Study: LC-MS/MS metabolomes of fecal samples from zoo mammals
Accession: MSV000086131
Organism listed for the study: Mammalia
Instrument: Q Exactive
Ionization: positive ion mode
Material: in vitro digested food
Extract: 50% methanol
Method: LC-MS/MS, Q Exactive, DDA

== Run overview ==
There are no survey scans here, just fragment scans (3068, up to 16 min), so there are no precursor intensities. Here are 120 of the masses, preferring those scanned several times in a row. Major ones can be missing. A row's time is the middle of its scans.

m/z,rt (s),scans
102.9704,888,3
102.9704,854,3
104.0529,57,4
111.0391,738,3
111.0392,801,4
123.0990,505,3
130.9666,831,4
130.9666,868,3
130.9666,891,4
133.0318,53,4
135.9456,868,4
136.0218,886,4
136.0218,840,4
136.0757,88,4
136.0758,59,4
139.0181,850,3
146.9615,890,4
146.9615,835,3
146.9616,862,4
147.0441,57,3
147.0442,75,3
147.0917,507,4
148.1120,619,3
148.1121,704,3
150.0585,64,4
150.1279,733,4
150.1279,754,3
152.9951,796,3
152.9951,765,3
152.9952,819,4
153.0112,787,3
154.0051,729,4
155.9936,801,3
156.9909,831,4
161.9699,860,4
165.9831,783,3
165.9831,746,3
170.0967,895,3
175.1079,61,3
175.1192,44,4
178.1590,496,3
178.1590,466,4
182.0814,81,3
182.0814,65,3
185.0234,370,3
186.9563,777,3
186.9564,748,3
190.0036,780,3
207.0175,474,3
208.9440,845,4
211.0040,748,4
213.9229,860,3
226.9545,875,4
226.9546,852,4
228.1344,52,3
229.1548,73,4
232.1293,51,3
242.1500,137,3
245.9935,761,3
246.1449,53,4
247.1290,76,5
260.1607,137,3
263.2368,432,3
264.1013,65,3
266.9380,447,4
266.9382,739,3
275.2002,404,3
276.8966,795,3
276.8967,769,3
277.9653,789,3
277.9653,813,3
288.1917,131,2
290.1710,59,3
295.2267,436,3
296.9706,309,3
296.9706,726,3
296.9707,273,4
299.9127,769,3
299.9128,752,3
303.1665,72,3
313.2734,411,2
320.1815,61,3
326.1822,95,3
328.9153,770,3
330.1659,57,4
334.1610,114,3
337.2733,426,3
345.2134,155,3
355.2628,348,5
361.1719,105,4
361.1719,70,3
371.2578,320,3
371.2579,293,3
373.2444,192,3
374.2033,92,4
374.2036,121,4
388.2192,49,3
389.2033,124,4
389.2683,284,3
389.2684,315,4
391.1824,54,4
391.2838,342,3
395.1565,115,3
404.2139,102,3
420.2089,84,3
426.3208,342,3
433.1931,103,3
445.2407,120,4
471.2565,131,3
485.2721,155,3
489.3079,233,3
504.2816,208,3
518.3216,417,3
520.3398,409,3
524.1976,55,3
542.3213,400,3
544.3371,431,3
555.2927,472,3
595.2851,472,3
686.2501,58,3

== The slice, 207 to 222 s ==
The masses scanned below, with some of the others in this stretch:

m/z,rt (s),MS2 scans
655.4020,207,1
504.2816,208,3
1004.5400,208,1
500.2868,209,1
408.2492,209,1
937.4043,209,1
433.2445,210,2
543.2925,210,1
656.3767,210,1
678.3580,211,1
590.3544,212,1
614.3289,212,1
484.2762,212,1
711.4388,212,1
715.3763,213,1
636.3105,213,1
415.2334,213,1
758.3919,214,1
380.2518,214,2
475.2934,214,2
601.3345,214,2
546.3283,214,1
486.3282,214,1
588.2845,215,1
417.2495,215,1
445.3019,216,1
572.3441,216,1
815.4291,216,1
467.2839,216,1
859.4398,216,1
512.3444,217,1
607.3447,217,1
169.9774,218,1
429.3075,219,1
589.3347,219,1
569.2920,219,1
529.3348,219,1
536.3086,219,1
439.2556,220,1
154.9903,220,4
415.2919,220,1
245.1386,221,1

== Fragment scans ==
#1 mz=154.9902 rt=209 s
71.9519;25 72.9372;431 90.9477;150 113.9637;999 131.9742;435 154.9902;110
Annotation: Likely inorganic or metal-containing ion. (p = 0.80)

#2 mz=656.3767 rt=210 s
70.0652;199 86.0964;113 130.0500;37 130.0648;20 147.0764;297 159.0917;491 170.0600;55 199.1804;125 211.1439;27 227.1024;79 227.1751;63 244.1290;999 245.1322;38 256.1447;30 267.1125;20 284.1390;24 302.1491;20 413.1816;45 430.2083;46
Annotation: Tentatively CCC(C)C(N)C(=O)NC(CC(C)C)C(=O)NC(Cc1c[nH]c2ccccc12)C(=O)N1CCCC1C(=O)NC(CCC(N)=O)C(=O)O or a related isomer (C33H49N7O7, [M+H]+). (p = 0.52).
Candidates for C33H49N7O7 [M+H]+, with the chance of each: 20% CCC(C)C(N)C(=O)NC(CC(C)C)C(=O)NC(Cc1c[nH]c2ccccc12)C(=O)N1CCCC1C(=O)NC(CCC(N)=O)C(=O)O; 3% CCC(C)C(N)C(=O)NC(C(=O)NC(Cc1c[nH]c2ccccc12)C(=O)N1CCCC1C(=O)NC(CCC(N)=O)C(=O)O)C(C)CC (in silico); 77% none of these
Fragment ions: 70.0652 C4H8N+; 86.0964 C5H12N+; 147.0764 C5H11N2O3+; 159.0917 C10H11N2+; 170.0600 C11H8NO+; 199.1804 C11H23N2O+; 227.1024 C10H15N2O4+; 227.1751 C12H23N2O2+; 244.1290 C10H18N3O4+; 413.1816 C21H25N4O5+; 430.2083 C21H28N5O5+

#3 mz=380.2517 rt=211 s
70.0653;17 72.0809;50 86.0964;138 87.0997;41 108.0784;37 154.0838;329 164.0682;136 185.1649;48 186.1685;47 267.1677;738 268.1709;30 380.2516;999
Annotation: C18H35N3NaO4+; most likely C18H35N3O4 as [M+Na]+. No structure assigned. (p = 0.91).
Fragment ions: 72.0809 C4H10N+; 86.0964 C5H12N+; 108.0784 C5H11NNa+; 154.0838 C6H13NNaO2+; 164.0682 C7H11NNaO2+; 185.1649 C10H21N2O+ (C8H14NNaO3 lost); 267.1677 C12H24N2NaO3+ (C6H11NO lost); 380.2516 C18H35N3NaO4+ precursor

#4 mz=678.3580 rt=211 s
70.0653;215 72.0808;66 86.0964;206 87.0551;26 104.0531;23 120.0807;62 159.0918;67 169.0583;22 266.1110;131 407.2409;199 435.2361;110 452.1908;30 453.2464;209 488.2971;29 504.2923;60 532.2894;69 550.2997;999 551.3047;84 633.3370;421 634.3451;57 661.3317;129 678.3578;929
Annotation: Elutes with scan 2, and the two masses fit one molecule, C33H49N7O7, as [M+H]+ there and [M+Na]+ here. Tentatively CCC(C)C(N)C(=O)NC(CC(C)C)C(=O)NC(Cc1c[nH]c2ccccc12)C(=O)N1CCCC1C(=O)NC(CCC(N)=O)C(=O)O or a related isomer (C33H49N7O7, [M+Na]+). This ion alone may not settle the call. (p = 0.52).
Fragment ions: 70.0653 C4H8N+; 72.0808 C4H10N+; 86.0964 C5H12N+; 120.0807 C8H10N+; 159.0918 C10H11N2+; 266.1110 C10H17N3NaO4+; 633.3370 C32H46N6NaO6+ (CH3NO lost); 661.3317 C33H46N6NaO7+ (NH3 lost); 678.3578 C33H49N7NaO7+ precursor

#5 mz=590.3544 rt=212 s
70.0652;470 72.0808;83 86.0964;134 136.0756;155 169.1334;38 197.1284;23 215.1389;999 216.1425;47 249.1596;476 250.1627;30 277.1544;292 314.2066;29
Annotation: The ion is C30H48N5O7+. (p = 0.97).
Fragment ions: 70.0652 C4H8N+; 72.0808 C4H10N+; 86.0964 C5H12N+; 136.0756 C8H10NO+; 215.1389 C10H19N2O3+; 249.1596 C14H21N2O2+; 277.1544 C15H21N2O3+

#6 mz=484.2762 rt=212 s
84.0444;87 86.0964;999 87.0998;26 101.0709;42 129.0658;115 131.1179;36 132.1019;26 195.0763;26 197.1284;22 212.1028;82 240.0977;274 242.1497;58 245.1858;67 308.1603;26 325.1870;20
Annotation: The ion is C22H38N5O7+. (p = 0.98).
Fragment ions: 84.0444 C4H6NO+; 86.0964 C5H12N+; 101.0709 C4H9N2O+; 129.0658 C5H9N2O2+; 212.1028 C9H14N3O3+; 240.0977 C10H14N3O4+; 242.1497 C11H20N3O3+; 245.1858 C12H25N2O3+

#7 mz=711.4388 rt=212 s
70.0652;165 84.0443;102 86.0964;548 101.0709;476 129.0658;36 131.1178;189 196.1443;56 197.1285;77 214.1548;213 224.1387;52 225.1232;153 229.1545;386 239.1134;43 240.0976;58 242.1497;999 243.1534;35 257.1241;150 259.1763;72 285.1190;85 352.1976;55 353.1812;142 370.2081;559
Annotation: Low-mass fragments fit 131.1178 C6H15N2O+, 101.0709 C4H9N2O+, 86.0964 C5H12N+, 84.0443 C4H6NO+, 70.0652 C4H8N+. No formula scored well. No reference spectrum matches.

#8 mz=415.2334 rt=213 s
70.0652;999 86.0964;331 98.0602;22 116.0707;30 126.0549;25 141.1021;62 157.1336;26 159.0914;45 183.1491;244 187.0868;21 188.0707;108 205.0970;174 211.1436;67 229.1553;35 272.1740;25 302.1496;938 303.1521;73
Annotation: C22H31N4O4+; most likely C22H30N4O4 as [M+H]+. No structure assigned. (p = 0.99). Class: Carboxylic acids and derivatives.
Candidates for C22H30N4O4 [M+H]+, with the chance of each: 17% CC(C)CC(N)C(=O)N1CCCC1C(=O)NC(Cc1c[nH]c2ccccc12)C(=O)O; 6% CCC(C)C(N)C(=O)N1CCCC1C(=O)NC(Cc1c[nH]c2ccccc12)C(=O)O; 77% none of these
Fragment ions: 70.0652 C4H8N+; 86.0964 C5H12N+; 141.1021 C7H13N2O+; 159.0914 C10H11N2+; 183.1491 C10H19N2O+; 188.0707 C11H10NO2+; 205.0970 C11H13N2O2+; 211.1436 C11H19N2O2+; 302.1496 C16H20N3O3+ (C6H11NO lost)

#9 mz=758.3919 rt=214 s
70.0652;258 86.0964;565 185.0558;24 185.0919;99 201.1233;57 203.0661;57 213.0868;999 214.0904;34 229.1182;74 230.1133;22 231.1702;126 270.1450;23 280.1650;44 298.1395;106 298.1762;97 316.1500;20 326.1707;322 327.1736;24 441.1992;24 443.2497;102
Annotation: C33H56N7O13+; most likely C33H55N7O13 as [M+H]+. No structure assigned. (p = 0.77).
Fragment ions: 70.0652 C4H8N+; 86.0964 C5H12N+; 185.0919 C8H13N2O3+; 201.1233 C9H17N2O3+; 203.0661 C7H11N2O5+; 213.0868 C9H13N2O4+; 229.1182 C10H17N2O4+; 231.1702 C11H23N2O3+; 280.1650 C14H22N3O3+; 298.1395 C13H20N3O5+; 298.1762 C14H24N3O4+; 326.1707 C15H24N3O5+

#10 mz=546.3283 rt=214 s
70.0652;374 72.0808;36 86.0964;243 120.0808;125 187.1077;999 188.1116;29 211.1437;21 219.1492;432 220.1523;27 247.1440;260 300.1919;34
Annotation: C28H44N5O6+; most likely C28H43N5O6 as [M+H]+. No structure assigned. (p = 0.89).
Fragment ions: 70.0652 C4H8N+; 86.0964 C5H12N+; 120.0808 C8H10N+; 187.1077 C8H15N2O3+; 219.1492 C13H19N2O+; 247.1440 C14H19N2O2+

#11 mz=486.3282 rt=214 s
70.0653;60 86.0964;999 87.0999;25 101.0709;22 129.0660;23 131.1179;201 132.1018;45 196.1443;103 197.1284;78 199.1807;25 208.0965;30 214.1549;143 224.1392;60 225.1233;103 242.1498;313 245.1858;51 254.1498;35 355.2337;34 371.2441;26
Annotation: C23H44N5O6+; most likely C23H43N5O6 as [M+H]+. No structure assigned. (p = 0.99).
Fragment ions: 70.0653 C4H8N+; 86.0964 C5H12N+; 131.1179 C6H15N2O+; 132.1018 C6H14NO2+; 196.1443 C10H18N3O+; 197.1284 C10H17N2O2+; 214.1549 C10H20N3O2+; 224.1392 C11H18N3O2+; 225.1233 C11H17N2O3+; 242.1498 C11H20N3O3+; 245.1858 C12H25N2O3+

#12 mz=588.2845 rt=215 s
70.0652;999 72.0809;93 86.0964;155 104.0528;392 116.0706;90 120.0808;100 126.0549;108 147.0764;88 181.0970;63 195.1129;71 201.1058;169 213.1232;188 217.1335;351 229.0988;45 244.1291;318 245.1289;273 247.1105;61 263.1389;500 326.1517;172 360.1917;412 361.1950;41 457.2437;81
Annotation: C29H42N5O6S+; most likely C29H41N5O6S as [M+H]+. No structure assigned. (p = 0.99).
Candidates for C29H41N5O6S [M+H]+, with the chance of each: 11% CSCCC(N)C(=O)N1CCCC1C(=O)N1CCCC1C(=O)N1CCCC1C(=O)NC(Cc1ccccc1)C(=O)O (in silico); 8% CSCCC(N)C(=O)N1CCCC1C(=O)N1CCCC1C(=O)NC(Cc1ccccc1)C(=O)N1CCCC1C(=O)O (in silico); 81% none of these
Fragment ions: 70.0652 C4H8N+; 72.0809 C4H10N+; 86.0964 C5H12N+; 104.0528 C4H10NS+; 116.0706 C5H10NO2+; 120.0808 C8H10N+; 126.0549 C6H8NO2+; 147.0764 C5H11N2O3+; 181.0970 C9H13N2O2+; 195.1129 C10H15N2O2+; 201.1058 C9H17N2OS+; 213.1232 C10H17N2O3+; 217.1335 C13H17N2O+; 244.1291 C10H18N3O4+; 245.1289 C14H17N2O2+; 247.1105 C10H19N2O3S+; 263.1389 C14H19N2O3+; 326.1517 C20H22O4+•; 457.2437 C24H33N4O5+ (C5H9NOS lost)

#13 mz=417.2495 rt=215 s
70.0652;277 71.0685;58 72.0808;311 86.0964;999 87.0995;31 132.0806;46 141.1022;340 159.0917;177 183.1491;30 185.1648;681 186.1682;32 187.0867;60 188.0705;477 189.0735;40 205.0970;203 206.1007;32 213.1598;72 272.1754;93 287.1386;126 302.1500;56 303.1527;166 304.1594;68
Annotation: Tentatively CCC(C)C(N)C(=O)NC(C(=O)NC(Cc1c[nH]c2ccccc12)C(=O)O)C(C)C or a related isomer (C22H32N4O4, [M+H]+). (p = 0.52).
Candidates for C22H32N4O4 [M+H]+, with the chance of each: 15% CCC(C)C(N)C(=O)NC(C(=O)NC(Cc1c[nH]c2ccccc12)C(=O)O)C(C)C; 8% CCC(C)C(NC(=O)C(N)C(C)C)C(=O)NC(Cc1c[nH]c2ccccc12)C(=O)O; 8% CC(C)CC(N)C(=O)NC(C(=O)NC(Cc1c[nH]c2ccccc12)C(=O)O)C(C)C; 69% none of these
Fragment ions: 70.0652 C4H8N+; 72.0808 C4H10N+; 86.0964 C5H12N+; 132.0806 C9H10N+; 141.1022 C7H13N2O+; 159.0917 C10H11N2+; 185.1648 C10H21N2O+; 187.0867 C11H11N2O+; 188.0705 C11H10NO2+; 205.0970 C11H13N2O2+; 213.1598 C11H21N2O2+; 272.1754 C16H22N3O+ (C6H11NO3 lost); 287.1386 C16H19N2O3+ (C6H14N2O lost); 302.1500 C16H20N3O3+ (C6H13NO lost)

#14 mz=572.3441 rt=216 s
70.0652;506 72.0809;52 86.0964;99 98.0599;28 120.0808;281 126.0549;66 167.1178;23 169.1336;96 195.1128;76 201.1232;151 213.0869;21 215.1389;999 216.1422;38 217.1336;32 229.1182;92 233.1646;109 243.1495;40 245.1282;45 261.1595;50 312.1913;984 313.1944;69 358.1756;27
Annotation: C30H46N5O6+; most likely C30H45N5O6 as [M+H]+. No structure assigned. (p = 0.99). Class: Polypeptides.
Candidates for C30H45N5O6 [M+H]+, with the chance of each: 5% CCC(C)C(NC(=O)C(N)Cc1ccccc1)C(=O)N1CCCC1C(=O)N1CCCC1C(=O)NC(C(=O)O)C(C)C (in silico); 4% CC(C)CC(NC(=O)C(N)Cc1ccccc1)C(=O)N1CCCC1C(=O)N1CCCC1C(=O)NC(C(=O)O)C(C)C (in silico); 3% CCC(C)C(N)C(=O)NC(Cc1ccccc1)C(=O)N1CCCC1C(=O)N1CCCC1C(=O)NC(C(=O)O)C(C)C (in silico); 88% none of these
Fragment ions: 70.0652 C4H8N+; 72.0809 C4H10N+; 86.0964 C5H12N+; 120.0808 C8H10N+; 126.0549 C6H8NO2+; 169.1336 C9H17N2O+; 195.1128 C10H15N2O2+; 201.1232 C9H17N2O3+; 215.1389 C10H19N2O3+; 229.1182 C10H17N2O4+; 233.1646 C14H21N2O+; 243.1495 C15H19N2O+; 245.1282 C14H17N2O2+; 261.1595 C15H21N2O2+; 312.1913 C15H26N3O4+

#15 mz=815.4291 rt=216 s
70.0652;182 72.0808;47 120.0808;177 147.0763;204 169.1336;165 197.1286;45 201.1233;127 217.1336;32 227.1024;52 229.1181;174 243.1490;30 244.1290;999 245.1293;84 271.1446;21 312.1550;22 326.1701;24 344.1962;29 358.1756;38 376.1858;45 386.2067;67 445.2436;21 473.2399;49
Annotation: Low-mass fragments fit 169.1336 C9H17N2O+, 147.0763 C5H11N2O3+, 120.0808 C8H10N+, 70.0652 C4H8N+. No formula scored well. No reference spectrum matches.

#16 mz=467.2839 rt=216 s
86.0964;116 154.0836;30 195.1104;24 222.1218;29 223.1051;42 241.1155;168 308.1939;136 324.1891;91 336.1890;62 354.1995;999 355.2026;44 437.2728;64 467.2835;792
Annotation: Ion formula probably C21H40N4NaO6+. (p = 0.51).
Fragment ions: 86.0964 C5H12N+; 223.1051 C9H16N2NaO3+; 241.1155 C9H18N2NaO4+; 308.1939 C14H27N3NaO3+ (C7H13NO3 lost); 324.1891 C14H27N3NaO4+ (C7H13NO2 lost); 336.1890 C15H27N3NaO4+ (C6H13NO2 lost); 354.1995 C15H29N3NaO5+ (C6H11NO lost); 437.2728 C20H38N4NaO5+ (CH2O lost); 467.2835 C21H40N4NaO6+ precursor

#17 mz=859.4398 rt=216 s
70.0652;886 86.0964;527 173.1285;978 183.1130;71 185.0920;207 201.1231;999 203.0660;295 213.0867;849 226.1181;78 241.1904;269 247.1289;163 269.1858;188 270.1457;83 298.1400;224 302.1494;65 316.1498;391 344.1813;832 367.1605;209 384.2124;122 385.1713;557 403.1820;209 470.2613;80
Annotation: C37H63N8O15+; most likely C37H62N8O15 as [M+H]+. No structure assigned. (p = 0.87).
Fragment ions: 70.0652 C4H8N+; 86.0964 C5H12N+; 173.1285 C8H17N2O2+; 183.1130 C9H15N2O2+; 185.0920 C8H13N2O3+; 201.1231 C9H17N2O3+; 203.0660 C7H11N2O5+; 213.0867 C9H13N2O4+; 226.1181 C10H16N3O3+; 241.1904 C13H25N2O2+; 247.1289 C10H19N2O5+; 269.1858 C14H25N2O3+; 298.1400 C13H20N3O5+; 302.1494 C16H20N3O3+; 316.1498 C13H22N3O6+; 344.1813 C15H26N3O6+; 384.2124 C18H30N3O6+; 470.2613 C21H36N5O7+

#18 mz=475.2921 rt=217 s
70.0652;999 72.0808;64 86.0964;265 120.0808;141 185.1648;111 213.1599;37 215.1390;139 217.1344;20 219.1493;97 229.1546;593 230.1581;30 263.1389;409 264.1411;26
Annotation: C25H39N4O5+; most likely C25H38N4O5 as [M+H]+. No structure assigned. A better scan would help confirm this. (p = 0.83).
Candidates for C25H38N4O5 [M+H]+, with the chance of each: 11% CCC(C)C(NC(=O)C1CCCN1C(=O)C(Cc1ccccc1)NC(=O)C(N)C(C)C)C(=O)O (in silico); 4% CC(C)CC(NC(=O)C1CCCN1C(=O)C(Cc1ccccc1)NC(=O)C(N)C(C)C)C(=O)O (in silico); 85% none of these
Fragment ions: 70.0652 C4H8N+; 72.0808 C4H10N+; 86.0964 C5H12N+; 120.0808 C8H10N+; 185.1648 C10H21N2O+; 215.1390 C10H19N2O3+; 219.1493 C13H19N2O+; 229.1546 C11H21N2O3+; 263.1389 C14H19N2O3+

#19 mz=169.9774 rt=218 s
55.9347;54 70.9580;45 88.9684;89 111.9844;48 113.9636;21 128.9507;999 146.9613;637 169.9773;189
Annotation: Likely inorganic or metal-containing ion. (p = 0.80)

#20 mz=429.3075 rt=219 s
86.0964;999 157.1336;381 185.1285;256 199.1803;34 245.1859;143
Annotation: C21H41N4O5+; most likely C21H40N4O5 as [M+H]+. No structure assigned. (p = 0.99).
Candidates for C21H40N4O5 [M+H]+, with the chance of each: 9% CC(C)CC(NC(=O)C(CC(C)C)NC(=O)C(CC(C)C)NC(=O)C(C)N)C(=O)O (in silico); 3% CCC(C)C(NC(=O)C(CC(C)C)NC(=O)C(CC(C)C)NC(=O)C(C)N)C(=O)O (in silico); 88% none of these
Fragment ions: 86.0964 C5H12N+; 157.1336 C8H17N2O+; 185.1285 C9H17N2O2+; 245.1859 C12H25N2O3+ (C9H16N2O2 lost)

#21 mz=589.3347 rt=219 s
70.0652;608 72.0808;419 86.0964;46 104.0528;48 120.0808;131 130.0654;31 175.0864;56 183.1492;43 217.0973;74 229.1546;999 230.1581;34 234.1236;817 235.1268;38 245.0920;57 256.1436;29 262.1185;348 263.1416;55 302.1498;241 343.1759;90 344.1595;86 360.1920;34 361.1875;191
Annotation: The ion is C29H45N6O7+. This ion alone may not settle the call. (p = 0.90).
Fragment ions: 70.0652 C4H8N+; 72.0808 C4H10N+; 86.0964 C5H12N+; 120.0808 C8H10N+; 175.0864 C10H11N2O+; 183.1492 C10H19N2O+; 217.0973 C12H13N2O2+; 229.1546 C11H21N2O3+; 234.1236 C12H16N3O2+; 245.0920 C13H13N2O3+; 262.1185 C13H16N3O3+; 302.1498 C16H20N3O3+; 344.1595 C18H22N3O4+; 361.1875 C18H25N4O4+

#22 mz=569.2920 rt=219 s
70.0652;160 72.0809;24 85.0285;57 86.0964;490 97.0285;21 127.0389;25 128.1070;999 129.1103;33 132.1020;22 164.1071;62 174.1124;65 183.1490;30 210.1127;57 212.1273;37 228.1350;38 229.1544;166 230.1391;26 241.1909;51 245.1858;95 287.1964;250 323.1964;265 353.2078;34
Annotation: Ion formula probably C25H41N6O9+. The call may need more than this one scan. (p = 0.60).
Fragment ions: 70.0652 C4H8N+; 85.0285 C4H5O2+; 86.0964 C5H12N+; 128.1070 C7H14NO+; 164.1071 C10H14NO+; 174.1124 C8H16NO3+; 210.1127 C11H16NO3+; 229.1544 C11H21N2O3+; 241.1909 C13H25N2O2+; 245.1858 C12H25N2O3+; 287.1964 C14H27N2O4+; 323.1964 C17H27N2O4+

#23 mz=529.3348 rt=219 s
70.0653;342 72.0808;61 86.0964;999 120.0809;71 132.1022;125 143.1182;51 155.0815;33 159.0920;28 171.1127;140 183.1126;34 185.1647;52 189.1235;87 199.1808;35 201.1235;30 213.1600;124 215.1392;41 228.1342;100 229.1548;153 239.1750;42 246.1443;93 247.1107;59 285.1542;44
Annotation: Ion formula probably C24H45N6O7+. The call may need more than this one scan. (p = 0.67).
Fragment ions: 70.0653 C4H8N+; 72.0808 C4H10N+; 86.0964 C5H12N+; 120.0809 C8H10N+; 132.1022 C6H14NO2+; 143.1182 C7H15N2O+; 171.1127 C8H15N2O2+; 185.1647 C10H21N2O+; 189.1235 C8H17N2O3+; 213.1600 C11H21N2O2+; 215.1392 C10H19N2O3+; 228.1342 C10H18N3O3+; 229.1548 C11H21N2O3+; 239.1750 C13H23N2O2+; 246.1443 C10H20N3O4+

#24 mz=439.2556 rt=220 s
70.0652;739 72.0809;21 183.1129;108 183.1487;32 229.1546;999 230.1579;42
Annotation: C21H35N4O6+; most likely C21H34N4O6 as [M+H]+. No structure assigned. (p = 0.95).
Fragment ions: 70.0652 C4H8N+; 183.1129 C9H15N2O2+; 229.1546 C11H21N2O3+

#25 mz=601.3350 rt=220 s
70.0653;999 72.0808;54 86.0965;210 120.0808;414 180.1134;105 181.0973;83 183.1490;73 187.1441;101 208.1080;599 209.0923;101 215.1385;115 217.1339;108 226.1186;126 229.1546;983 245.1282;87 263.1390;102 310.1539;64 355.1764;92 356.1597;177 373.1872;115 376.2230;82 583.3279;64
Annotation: C30H45N6O7+; most likely C30H44N6O7 as [M+H]+. No structure assigned. A better scan would help confirm this. (p = 0.89).
Candidates for C30H44N6O7 [M+H]+, with the chance of each: 12% CC(C)CC(N)C(=O)NC(Cc1c[nH]c2ccccc12)C(=O)NC(C(=O)N1CCCC1C(=O)NC(CO)C(=O)O)C(C)C (in silico); 4% CCC(C)C(N)C(=O)NC(Cc1c[nH]c2ccccc12)C(=O)NC(C(=O)N1CCCC1C(=O)NC(CO)C(=O)O)C(C)C (in silico); 84% none of these
Fragment ions: 70.0653 C4H8N+; 72.0808 C4H10N+; 86.0965 C5H12N+; 120.0808 C8H10N+; 180.1134 C9H14N3O+; 181.0973 C9H13N2O2+; 183.1490 C10H19N2O+; 187.1441 C9H19N2O2+; 208.1080 C10H14N3O2+; 209.0923 C10H13N2O3+; 215.1385 C10H19N2O3+; 217.1339 C13H17N2O+; 226.1186 C10H16N3O3+; 229.1546 C11H21N2O3+; 245.1282 C14H17N2O2+; 263.1390 C14H19N2O3+; 355.1764 C19H23N4O3+; 356.1597 C19H22N3O4+; 373.1872 C19H25N4O4+; 376.2230 C20H30N3O4+

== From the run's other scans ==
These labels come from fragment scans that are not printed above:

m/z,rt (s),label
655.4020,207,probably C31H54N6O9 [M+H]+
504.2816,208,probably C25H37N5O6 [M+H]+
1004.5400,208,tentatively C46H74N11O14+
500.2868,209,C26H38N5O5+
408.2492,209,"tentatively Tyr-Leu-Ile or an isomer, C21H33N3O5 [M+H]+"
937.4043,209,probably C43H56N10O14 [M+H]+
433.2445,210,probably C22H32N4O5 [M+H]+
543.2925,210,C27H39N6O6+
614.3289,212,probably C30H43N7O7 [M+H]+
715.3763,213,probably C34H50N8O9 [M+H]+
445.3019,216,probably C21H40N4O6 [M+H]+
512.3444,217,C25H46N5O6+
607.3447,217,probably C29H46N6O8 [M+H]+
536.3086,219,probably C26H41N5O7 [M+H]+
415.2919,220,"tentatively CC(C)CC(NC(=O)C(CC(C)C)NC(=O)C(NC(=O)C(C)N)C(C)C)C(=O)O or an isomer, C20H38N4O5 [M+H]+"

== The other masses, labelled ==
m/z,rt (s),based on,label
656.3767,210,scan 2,"tentatively CCC(C)C(N)C(=O)NC(CC(C)C)C(=O)NC(Cc1c[nH]c2ccccc12)C(=O)N1CCCC1C(=O)NC(CCC(N)=O)C(=O)O or an isomer, C33H49N7O7 [M+H]+"
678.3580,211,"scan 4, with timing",probably [M+Na]+ of the molecule that gives 656.3767 (C33H49N7O7)
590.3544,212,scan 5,C30H48N5O7+
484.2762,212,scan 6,C22H38N5O7+
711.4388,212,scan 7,unknown
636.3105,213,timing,probably [M+Na]+ of the molecule that gives 614.3289 (C30H43N7O7)
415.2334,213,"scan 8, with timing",probably [M+H-H2O]+ of the molecule that gives 433.2445 (C22H32N4O5)
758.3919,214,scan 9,probably C33H55N7O13 [M+H]+
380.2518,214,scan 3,probably C18H35N3O4 [M+Na]+
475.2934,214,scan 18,probably C25H38N4O5 [M+H]+
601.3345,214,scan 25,probably C30H44N6O7 [M+H]+
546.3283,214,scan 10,probably C28H43N5O6 [M+H]+
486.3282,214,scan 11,probably C23H43N5O6 [M+H]+
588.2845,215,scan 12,probably C29H41N5O6S [M+H]+
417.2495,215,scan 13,"tentatively CCC(C)C(N)C(=O)NC(C(=O)NC(Cc1c[nH]c2ccccc12)C(=O)O)C(C)C or an isomer, C22H32N4O4 [M+H]+"
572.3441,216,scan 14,probably C30H45N5O6 [M+H]+
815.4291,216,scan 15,unknown
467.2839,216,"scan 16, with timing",probably [M+Na]+ of the molecule that gives 445.3019 (C21H40N4O6)
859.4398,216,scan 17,probably C37H62N8O15 [M+H]+
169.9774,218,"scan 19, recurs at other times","probably an inorganic or metal-containing ion (perhaps background, or a peak's tail)"
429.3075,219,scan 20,probably C21H40N4O5 [M+H]+
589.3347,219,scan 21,probably C29H45N6O7+
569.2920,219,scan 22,tentatively C25H41N6O9+
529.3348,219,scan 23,tentatively C24H45N6O7+
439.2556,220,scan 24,probably C21H34N4O6 [M+H]+
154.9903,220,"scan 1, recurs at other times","probably an inorganic or metal-containing ion (perhaps background, or a peak's tail)"
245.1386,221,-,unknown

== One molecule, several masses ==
- At 210 s, 2 masses probably come from one molecule, C22H32N4O5: 433.2445 [M+H]+ and 415.2334 [M+H-H2O]+.
- At 210 s, 2 masses probably come from one molecule, tentatively CCC(C)C(N)C(=O)NC(CC(C)C)C(=O)NC(Cc1c[nH]c2ccccc12)C(=O)N1CCCC1C(=O)NC(CCC(N)=O)C(=O)O or an isomer (C33H49N7O7): 656.3767 [M+H]+ and 678.3580 [M+Na]+.
- At 212 s, 2 masses probably come from one molecule, C30H43N7O7: 614.3289 [M+H]+ and 636.3105 [M+Na]+.
- At 216 s, 2 masses probably come from one molecule, C21H40N4O6: 445.3019 [M+H]+ and 467.2839 [M+Na]+.